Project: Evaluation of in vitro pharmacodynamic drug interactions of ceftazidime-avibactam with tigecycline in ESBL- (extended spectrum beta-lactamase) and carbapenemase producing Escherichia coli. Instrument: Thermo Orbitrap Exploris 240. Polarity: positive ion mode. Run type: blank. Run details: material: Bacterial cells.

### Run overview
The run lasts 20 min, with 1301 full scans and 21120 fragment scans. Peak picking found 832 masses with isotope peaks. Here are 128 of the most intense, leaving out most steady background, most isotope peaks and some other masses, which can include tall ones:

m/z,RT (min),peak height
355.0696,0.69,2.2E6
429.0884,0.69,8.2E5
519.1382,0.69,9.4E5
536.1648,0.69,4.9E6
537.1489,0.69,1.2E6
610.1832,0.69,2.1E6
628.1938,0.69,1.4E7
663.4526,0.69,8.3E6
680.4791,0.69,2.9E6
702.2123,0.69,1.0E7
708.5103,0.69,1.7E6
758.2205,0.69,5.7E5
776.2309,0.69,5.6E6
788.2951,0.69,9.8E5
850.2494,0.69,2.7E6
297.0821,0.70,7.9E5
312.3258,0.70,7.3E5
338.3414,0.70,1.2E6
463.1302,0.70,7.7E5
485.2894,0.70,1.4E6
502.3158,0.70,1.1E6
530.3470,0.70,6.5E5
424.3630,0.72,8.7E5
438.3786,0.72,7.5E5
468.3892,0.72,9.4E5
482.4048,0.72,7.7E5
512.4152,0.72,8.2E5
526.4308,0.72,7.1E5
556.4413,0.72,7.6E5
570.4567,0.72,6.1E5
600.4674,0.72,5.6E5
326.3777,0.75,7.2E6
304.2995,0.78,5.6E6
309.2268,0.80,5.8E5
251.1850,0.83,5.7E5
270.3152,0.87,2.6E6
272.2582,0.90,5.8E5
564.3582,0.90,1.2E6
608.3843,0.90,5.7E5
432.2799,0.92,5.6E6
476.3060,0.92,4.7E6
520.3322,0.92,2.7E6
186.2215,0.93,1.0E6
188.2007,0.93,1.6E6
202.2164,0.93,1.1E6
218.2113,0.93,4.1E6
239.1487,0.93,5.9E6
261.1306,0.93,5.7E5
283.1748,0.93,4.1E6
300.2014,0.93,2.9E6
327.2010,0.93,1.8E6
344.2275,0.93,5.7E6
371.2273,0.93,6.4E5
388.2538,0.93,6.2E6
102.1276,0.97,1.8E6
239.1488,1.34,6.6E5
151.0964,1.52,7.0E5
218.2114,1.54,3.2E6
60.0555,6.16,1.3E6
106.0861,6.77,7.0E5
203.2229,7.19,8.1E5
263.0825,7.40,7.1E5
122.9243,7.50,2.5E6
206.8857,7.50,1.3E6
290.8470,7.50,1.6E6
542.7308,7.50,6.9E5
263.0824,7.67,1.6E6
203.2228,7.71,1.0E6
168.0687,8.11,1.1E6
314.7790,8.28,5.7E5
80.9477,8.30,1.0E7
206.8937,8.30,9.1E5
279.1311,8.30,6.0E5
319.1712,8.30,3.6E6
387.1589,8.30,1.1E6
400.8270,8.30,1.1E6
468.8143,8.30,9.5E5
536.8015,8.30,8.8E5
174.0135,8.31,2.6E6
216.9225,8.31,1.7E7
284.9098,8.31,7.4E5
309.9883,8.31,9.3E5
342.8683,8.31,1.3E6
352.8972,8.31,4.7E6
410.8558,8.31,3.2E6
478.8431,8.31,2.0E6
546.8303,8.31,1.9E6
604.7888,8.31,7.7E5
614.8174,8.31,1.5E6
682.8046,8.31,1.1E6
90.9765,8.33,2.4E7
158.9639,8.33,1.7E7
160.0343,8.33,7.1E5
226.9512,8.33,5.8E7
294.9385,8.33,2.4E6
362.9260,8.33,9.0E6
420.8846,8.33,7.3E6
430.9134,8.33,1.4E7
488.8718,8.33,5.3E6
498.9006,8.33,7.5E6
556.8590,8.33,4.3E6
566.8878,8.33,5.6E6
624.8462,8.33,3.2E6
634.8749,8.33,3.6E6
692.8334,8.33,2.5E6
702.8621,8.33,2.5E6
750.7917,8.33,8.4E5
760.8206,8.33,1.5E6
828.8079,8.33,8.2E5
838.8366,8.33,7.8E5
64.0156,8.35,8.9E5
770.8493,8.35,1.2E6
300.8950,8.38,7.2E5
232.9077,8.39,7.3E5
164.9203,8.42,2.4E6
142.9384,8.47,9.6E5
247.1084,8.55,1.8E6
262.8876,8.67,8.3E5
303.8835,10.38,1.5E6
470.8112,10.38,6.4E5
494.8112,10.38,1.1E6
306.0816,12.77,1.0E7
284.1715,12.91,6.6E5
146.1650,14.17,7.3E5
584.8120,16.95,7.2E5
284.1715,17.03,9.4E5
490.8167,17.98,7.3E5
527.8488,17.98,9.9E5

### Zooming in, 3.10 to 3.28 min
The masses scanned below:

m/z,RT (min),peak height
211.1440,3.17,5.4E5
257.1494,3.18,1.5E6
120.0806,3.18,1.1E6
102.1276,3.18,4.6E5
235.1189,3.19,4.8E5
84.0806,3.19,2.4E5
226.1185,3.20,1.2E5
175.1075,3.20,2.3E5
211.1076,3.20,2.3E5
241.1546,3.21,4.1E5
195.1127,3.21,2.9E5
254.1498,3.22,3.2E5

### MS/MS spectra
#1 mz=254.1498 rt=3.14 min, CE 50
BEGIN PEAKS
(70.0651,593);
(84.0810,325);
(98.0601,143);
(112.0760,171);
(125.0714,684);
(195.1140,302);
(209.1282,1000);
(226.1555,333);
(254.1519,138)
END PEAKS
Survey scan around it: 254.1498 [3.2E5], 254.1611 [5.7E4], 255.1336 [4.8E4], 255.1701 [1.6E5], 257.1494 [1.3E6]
Ion formula C12H20N3O3+; adduct and structure open. Class: Carboxylic acids and derivatives.
Assigned peaks:
- 70.0651 = C4H8N+ (C8H12N2O3 lost)
- 84.0810 = C5H10N+ (C7H10N2O3 lost)
- 98.0601 = C5H8NO+ (C7H12N2O2 lost)
- 112.0760 = C6H10NO+ (C6H10N2O2 lost)
- 125.0714 = C6H9N2O+ (C6H11NO2 lost)
- 209.1282 = C11H17N2O2+ (CH3NO lost)
- 226.1555 = C11H20N3O2+ (CO lost)
- 254.1519 = C12H20N3O3+ precursor

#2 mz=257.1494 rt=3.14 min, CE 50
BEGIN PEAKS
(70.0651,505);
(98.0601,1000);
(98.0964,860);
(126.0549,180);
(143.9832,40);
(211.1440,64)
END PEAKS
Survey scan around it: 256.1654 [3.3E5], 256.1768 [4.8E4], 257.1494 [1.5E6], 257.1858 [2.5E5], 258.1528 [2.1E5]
Ion C12H21N2O4+, likely [M+H]+ of C12H20N2O4; structure open.
Assigned peaks:
- 70.0651 = C4H8N+ (C8H13NO4 lost)
- 98.0601 = C5H8NO+ (C7H13NO3 lost)
- 98.0964 = C6H12N+ (C6H9NO4 lost)
- 126.0549 = C6H8NO2+ (C6H13NO2 lost)
- 211.1440 = C11H19N2O2+ (CH2O2 lost)
Chance of each structure for C12H20N2O4 [M+H]+:
- 0.10 CCC(C)C(NC(=O)CN1CCCC1=O)C(=O)O
- 0.06 CC(C)CC(NC(=O)C1CCCN1C=O)C(=O)O (in silico)
- 0.05 CCC(C)C(NC(=O)C1CCCN1C=O)C(=O)O (in silico)
- 0.03 CC(C)CC(NC(=O)CN1CCCC1=O)C(=O)O
- 0.76 other

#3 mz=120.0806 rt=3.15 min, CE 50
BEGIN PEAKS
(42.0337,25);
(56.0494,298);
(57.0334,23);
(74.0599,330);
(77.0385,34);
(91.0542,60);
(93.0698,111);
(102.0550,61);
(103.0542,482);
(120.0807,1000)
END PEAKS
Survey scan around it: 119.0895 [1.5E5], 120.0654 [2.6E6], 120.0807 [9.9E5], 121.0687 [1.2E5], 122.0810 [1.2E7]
Ion formula C8H10N+; adduct and structure open. May be an in-source fragment.
Assigned peaks:
- 42.0337 = C2H4N+ (C6H6 lost)
- 56.0494 = C3H6N+ (C5H4 lost)
- 77.0385 = C6H5+ (C2H5N lost)
- 91.0542 = C7H7+ (CH3N lost)
- 93.0698 = C7H9+ (HCN lost)
- 103.0542 = C8H7+ (NH3 lost)
- 120.0807 = C8H10N+ precursor

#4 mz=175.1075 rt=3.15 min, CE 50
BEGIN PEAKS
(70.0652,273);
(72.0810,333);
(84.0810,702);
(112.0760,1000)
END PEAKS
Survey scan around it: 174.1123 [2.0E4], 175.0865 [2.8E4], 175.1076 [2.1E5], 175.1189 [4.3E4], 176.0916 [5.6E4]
Ion formula C7H15N2O3+; adduct and structure open.
Assigned peaks:
- 70.0652 = C4H8N+ (C3H7NO3 lost)
- 72.0810 = C4H10N+ (C3H5NO3 lost)
- 84.0810 = C5H10N+ (C2H5NO3 lost)
- 112.0760 = C6H10NO+ (CH5NO2 lost)
Chance of each structure for C7H14N2O3 [M+H]+:
- 0.14 N-epsilon-Formyl-L-lysine, NC(CCCCNC=O)C(=O)O
- 0.86 other

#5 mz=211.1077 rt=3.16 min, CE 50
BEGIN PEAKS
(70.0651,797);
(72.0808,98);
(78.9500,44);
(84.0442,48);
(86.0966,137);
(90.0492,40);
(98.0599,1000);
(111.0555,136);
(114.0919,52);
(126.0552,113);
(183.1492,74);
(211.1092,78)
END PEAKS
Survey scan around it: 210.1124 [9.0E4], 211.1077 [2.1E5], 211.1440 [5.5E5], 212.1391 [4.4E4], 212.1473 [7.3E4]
Ion formula C10H15N2O3+; adduct and structure open.
Assigned peaks:
- 70.0651 = C4H8N+ (C6H7NO3 lost)
- 72.0808 = C4H10N+ (C6H5NO3 lost)
- 84.0442 = C4H6NO+ (C6H9NO2 lost)
- 86.0966 = C5H12N+ (C5H3NO3 lost)
- 98.0599 = C5H8NO+ (C5H7NO2 lost)
- 111.0555 = C5H7N2O+ (C5H8O2 lost)
- 114.0919 = C6H12NO+ (C4H3NO2 lost)
- 126.0552 = C6H8NO2+ (C4H7NO lost)
- 211.1092 = C10H15N2O3+ precursor
Chance of each structure for C10H14N2O3 [M+H]+:
- 0.10 Cyclic-Pro-hyp, O=C1C2CC(O)CN2C(=O)C2CCCN12
- 0.90 other

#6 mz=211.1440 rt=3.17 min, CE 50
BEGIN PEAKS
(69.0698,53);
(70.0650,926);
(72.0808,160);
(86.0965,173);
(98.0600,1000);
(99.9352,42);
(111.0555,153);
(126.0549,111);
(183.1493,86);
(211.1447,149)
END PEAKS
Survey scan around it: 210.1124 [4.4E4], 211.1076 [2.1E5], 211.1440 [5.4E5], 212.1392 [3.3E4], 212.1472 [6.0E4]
Ion formula C11H19N2O2+; adduct and structure open.
Assigned peaks:
- 69.0698 = C5H9+ (C6H10N2O2 lost)
- 70.0650 = C4H8N+ (C7H11NO2 lost)
- 72.0808 = C4H10N+ (C7H9NO2 lost)
- 86.0965 = C5H12N+ (C6H7NO2 lost)
- 98.0600 = C5H8NO+ (C6H11NO lost)
- 111.0555 = C5H7N2O+ (C6H12O lost)
- 126.0549 = C6H8NO2+ (C5H11N lost)
- 183.1493 = C10H19N2O+ (CO lost)
- 211.1447 = C11H19N2O2+ precursor

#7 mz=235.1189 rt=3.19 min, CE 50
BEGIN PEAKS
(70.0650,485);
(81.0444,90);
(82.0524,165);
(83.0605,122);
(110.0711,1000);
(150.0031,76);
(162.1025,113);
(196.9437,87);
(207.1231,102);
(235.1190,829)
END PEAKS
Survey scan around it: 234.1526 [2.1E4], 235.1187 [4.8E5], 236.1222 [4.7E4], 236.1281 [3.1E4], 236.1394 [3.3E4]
Putatively Cyclo(his-pro) (C11H14N4O2, [M+H]+): O=C1NC(Cc2cnc[nH]2)C(=O)N2CCCC12.
Assigned peaks:
- 70.0650 = C4H8N+ (C7H7N3O2 lost)
- 81.0444 = C4H5N2+ (C7H10N2O2 lost)
- 83.0605 = C4H7N2+ (C7H8N2O2 lost)
- 110.0711 = C5H8N3+ (C6H7NO2 lost)
- 162.1025 = C9H12N3+ (C2H3NO2 lost)
- 207.1231 = C10H15N4O+ (CO lost)
- 235.1190 = C11H15N4O2+ precursor

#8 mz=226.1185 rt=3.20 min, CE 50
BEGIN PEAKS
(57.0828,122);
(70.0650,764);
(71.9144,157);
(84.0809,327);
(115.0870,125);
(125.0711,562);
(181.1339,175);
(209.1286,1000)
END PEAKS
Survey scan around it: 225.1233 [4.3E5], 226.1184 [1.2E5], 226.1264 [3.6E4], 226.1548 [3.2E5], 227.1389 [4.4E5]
Ion formula C10H16N3O3+; adduct and structure open. This ion alone may not settle the call. The spectrum may be mixed.
Assigned peaks:
- 70.0650 = C4H8N+ (C6H8N2O3 lost)
- 84.0809 = C5H10N+ (C5H6N2O3 lost)
- 115.0870 = C5H11N2O+ (C5H5NO2 lost)
- 125.0711 = C6H9N2O+ (C4H7NO2 lost)

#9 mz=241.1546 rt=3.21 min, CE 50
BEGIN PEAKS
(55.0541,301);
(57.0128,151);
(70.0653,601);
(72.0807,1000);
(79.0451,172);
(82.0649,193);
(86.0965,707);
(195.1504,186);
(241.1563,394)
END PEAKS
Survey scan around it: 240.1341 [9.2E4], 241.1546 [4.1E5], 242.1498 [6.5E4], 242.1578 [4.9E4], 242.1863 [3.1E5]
Ion formula C12H21N2O3+; adduct and structure open. Class: Carboxylic acids and derivatives.
Assigned peaks:
- 55.0541 = C4H7+ (C8H14N2O3 lost)
- 70.0653 = C4H8N+ (C8H13NO3 lost)
- 72.0807 = C4H10N+ (C8H11NO3 lost)
- 82.0649 = C5H8N+ (C7H13NO3 lost)
- 86.0965 = C5H12N+ (C7H9NO3 lost)
- 241.1563 = C12H21N2O3+ precursor

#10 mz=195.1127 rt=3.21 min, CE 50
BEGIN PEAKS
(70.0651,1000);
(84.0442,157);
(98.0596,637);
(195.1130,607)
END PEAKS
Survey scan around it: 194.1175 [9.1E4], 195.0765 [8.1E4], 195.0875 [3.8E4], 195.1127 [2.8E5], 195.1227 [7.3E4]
Ion formula C10H15N2O2+; adduct and structure open.
Assigned peaks:
- 70.0651 = C4H8N+ (C6H7NO2 lost)
- 84.0442 = C4H6NO+ (C6H9NO lost)
- 98.0596 = C5H8NO+ (C5H7NO lost)
- 195.1130 = C10H15N2O2+ precursor

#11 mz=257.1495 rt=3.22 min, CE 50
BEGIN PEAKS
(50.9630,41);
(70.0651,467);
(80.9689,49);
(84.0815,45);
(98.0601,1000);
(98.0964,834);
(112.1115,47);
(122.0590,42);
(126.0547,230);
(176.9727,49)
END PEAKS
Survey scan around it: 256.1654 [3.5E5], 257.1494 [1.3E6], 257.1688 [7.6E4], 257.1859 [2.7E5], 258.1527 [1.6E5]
Ion formula C12H21N2O4+; adduct and structure open.
Assigned peaks:
- 70.0651 = C4H8N+ (C8H13NO4 lost)
- 84.0815 = C5H10N+ (C7H11NO4 lost)
- 98.0601 = C5H8NO+ (C7H13NO3 lost)
- 98.0964 = C6H12N+ (C6H9NO4 lost)
- 112.1115 = C7H14N+ (C5H7NO4 lost)
- 122.0590 = C7H8NO+ (C5H13NO3 lost)
- 126.0547 = C6H8NO2+ (C6H13NO2 lost)
Chance of each structure for C12H20N2O4 [M+H]+:
- 0.06 CCC(C)C(NC(=O)C1CCCN1C=O)C(=O)O (in silico)
- 0.04 CC(C)CC(NC(=O)C1CCCN1C=O)C(=O)O (in silico)
- 0.90 other

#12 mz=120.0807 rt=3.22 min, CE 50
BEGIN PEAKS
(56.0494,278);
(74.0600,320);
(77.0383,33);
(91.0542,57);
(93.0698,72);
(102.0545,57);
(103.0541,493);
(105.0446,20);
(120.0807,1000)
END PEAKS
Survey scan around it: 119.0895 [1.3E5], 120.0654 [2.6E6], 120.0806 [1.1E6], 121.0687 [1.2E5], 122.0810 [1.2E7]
Ion formula C8H10N+; adduct and structure open. May be an in-source fragment.
Assigned peaks:
- 56.0494 = C3H6N+ (C5H4 lost)
- 77.0383 = C6H5+ (C2H5N lost)
- 91.0542 = C7H7+ (CH3N lost)
- 93.0698 = C7H9+ (HCN lost)
- 103.0541 = C8H7+ (NH3 lost)
- 120.0807 = C8H10N+ precursor

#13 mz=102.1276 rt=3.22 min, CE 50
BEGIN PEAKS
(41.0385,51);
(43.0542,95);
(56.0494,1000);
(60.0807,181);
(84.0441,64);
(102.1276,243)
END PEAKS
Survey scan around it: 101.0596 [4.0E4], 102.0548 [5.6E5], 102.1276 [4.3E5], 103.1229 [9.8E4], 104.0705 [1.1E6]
Ion C6H16N+, likely [M+H]+ of C6H15N; structure open. The spectrum may be mixed.

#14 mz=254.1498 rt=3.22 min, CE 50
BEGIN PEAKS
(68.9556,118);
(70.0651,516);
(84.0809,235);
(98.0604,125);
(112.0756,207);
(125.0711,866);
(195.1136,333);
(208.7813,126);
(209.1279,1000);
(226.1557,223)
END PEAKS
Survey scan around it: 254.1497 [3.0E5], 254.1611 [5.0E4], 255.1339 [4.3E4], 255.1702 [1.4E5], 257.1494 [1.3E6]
Ion formula C12H20N3O3+; adduct and structure open. Class: Carboxylic acids and derivatives.
Assigned peaks:
- 70.0651 = C4H8N+ (C8H12N2O3 lost)
- 84.0809 = C5H10N+ (C7H10N2O3 lost)
- 98.0604 = C5H8NO+ (C7H12N2O2 lost)
- 112.0756 = C6H10NO+ (C6H10N2O2 lost)
- 125.0711 = C6H9N2O+ (C6H11NO2 lost)
- 195.1136 = C10H15N2O2+ (C2H5NO lost)
- 209.1279 = C11H17N2O2+ (CH3NO lost)
- 226.1557 = C11H20N3O2+ (CO lost)

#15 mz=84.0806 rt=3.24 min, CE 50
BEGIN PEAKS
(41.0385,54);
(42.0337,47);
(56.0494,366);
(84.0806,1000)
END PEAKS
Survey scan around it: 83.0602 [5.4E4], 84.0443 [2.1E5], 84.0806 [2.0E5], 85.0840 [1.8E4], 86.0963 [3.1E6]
Ion formula C5H10N+; adduct and structure open.
Assigned peaks:
- 41.0385 = C3H5+ (C2H5N lost)
- 42.0337 = C2H4N+ (C3H6 lost)
- 56.0494 = C3H6N+ (C2H4 lost)
- 84.0806 = C5H10N+ precursor
Chance of each structure for C5H9N [M+H]+:
- 0.05 1-Piperideine, C1=NCCCC1
- 0.05 Pentanenitrile, CCCCC#N
- 0.90 other

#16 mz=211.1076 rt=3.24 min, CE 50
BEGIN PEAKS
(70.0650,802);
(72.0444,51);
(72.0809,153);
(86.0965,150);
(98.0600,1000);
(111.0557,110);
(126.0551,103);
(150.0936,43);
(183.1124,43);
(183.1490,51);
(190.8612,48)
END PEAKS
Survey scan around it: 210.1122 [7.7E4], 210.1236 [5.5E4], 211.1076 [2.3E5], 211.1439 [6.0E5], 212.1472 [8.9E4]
Ion formula C10H15N2O3+; adduct and structure open.
Assigned peaks:
- 70.0650 = C4H8N+ (C6H7NO3 lost)
- 72.0444 = C3H6NO+ (C7H9NO2 lost)
- 72.0809 = C4H10N+ (C6H5NO3 lost)
- 86.0965 = C5H12N+ (C5H3NO3 lost)
- 98.0600 = C5H8NO+ (C5H7NO2 lost)
- 111.0557 = C5H7N2O+ (C5H8O2 lost)
- 126.0551 = C6H8NO2+ (C4H7NO lost)
- 183.1124 = C9H15N2O2+ (CO lost)
Chance of each structure for C10H14N2O3 [M+H]+:
- 0.10 Cyclic-Pro-hyp, O=C1C2CC(O)CN2C(=O)C2CCCN12
- 0.90 other

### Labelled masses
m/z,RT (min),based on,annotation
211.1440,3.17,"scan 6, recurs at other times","C11H19N2O2+ (perhaps background, or a peak's tail)"
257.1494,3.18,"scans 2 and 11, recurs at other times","probably C12H20N2O4 [M+H]+ (perhaps background, or a peak's tail)"
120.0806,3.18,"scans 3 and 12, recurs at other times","C8H10N+ (perhaps background, or a peak's tail)"
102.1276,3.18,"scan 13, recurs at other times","probably C6H15N [M+H]+ (the spectrum may be mixed) (perhaps background, or a peak's tail)"
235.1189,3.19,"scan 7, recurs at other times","putatively Cyclo(his-pro), C11H14N4O2 [M+H]+ (perhaps background, or a peak's tail)"
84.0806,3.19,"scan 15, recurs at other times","C5H10N+ (perhaps background, or a peak's tail)"
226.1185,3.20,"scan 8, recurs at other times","probably C10H16N3O3+ (the spectrum may be mixed) (perhaps background, or a peak's tail)"
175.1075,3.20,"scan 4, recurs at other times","C7H15N2O3+ (perhaps background, or a peak's tail)"
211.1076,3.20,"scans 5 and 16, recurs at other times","C10H15N2O3+ (perhaps background, or a peak's tail)"
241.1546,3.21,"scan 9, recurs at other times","C12H21N2O3+ (perhaps background, or a peak's tail)"
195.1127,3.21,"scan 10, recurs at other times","C10H15N2O2+ (perhaps background, or a peak's tail)"
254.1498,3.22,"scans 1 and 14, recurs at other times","C12H20N3O3+ (perhaps background, or a peak's tail)"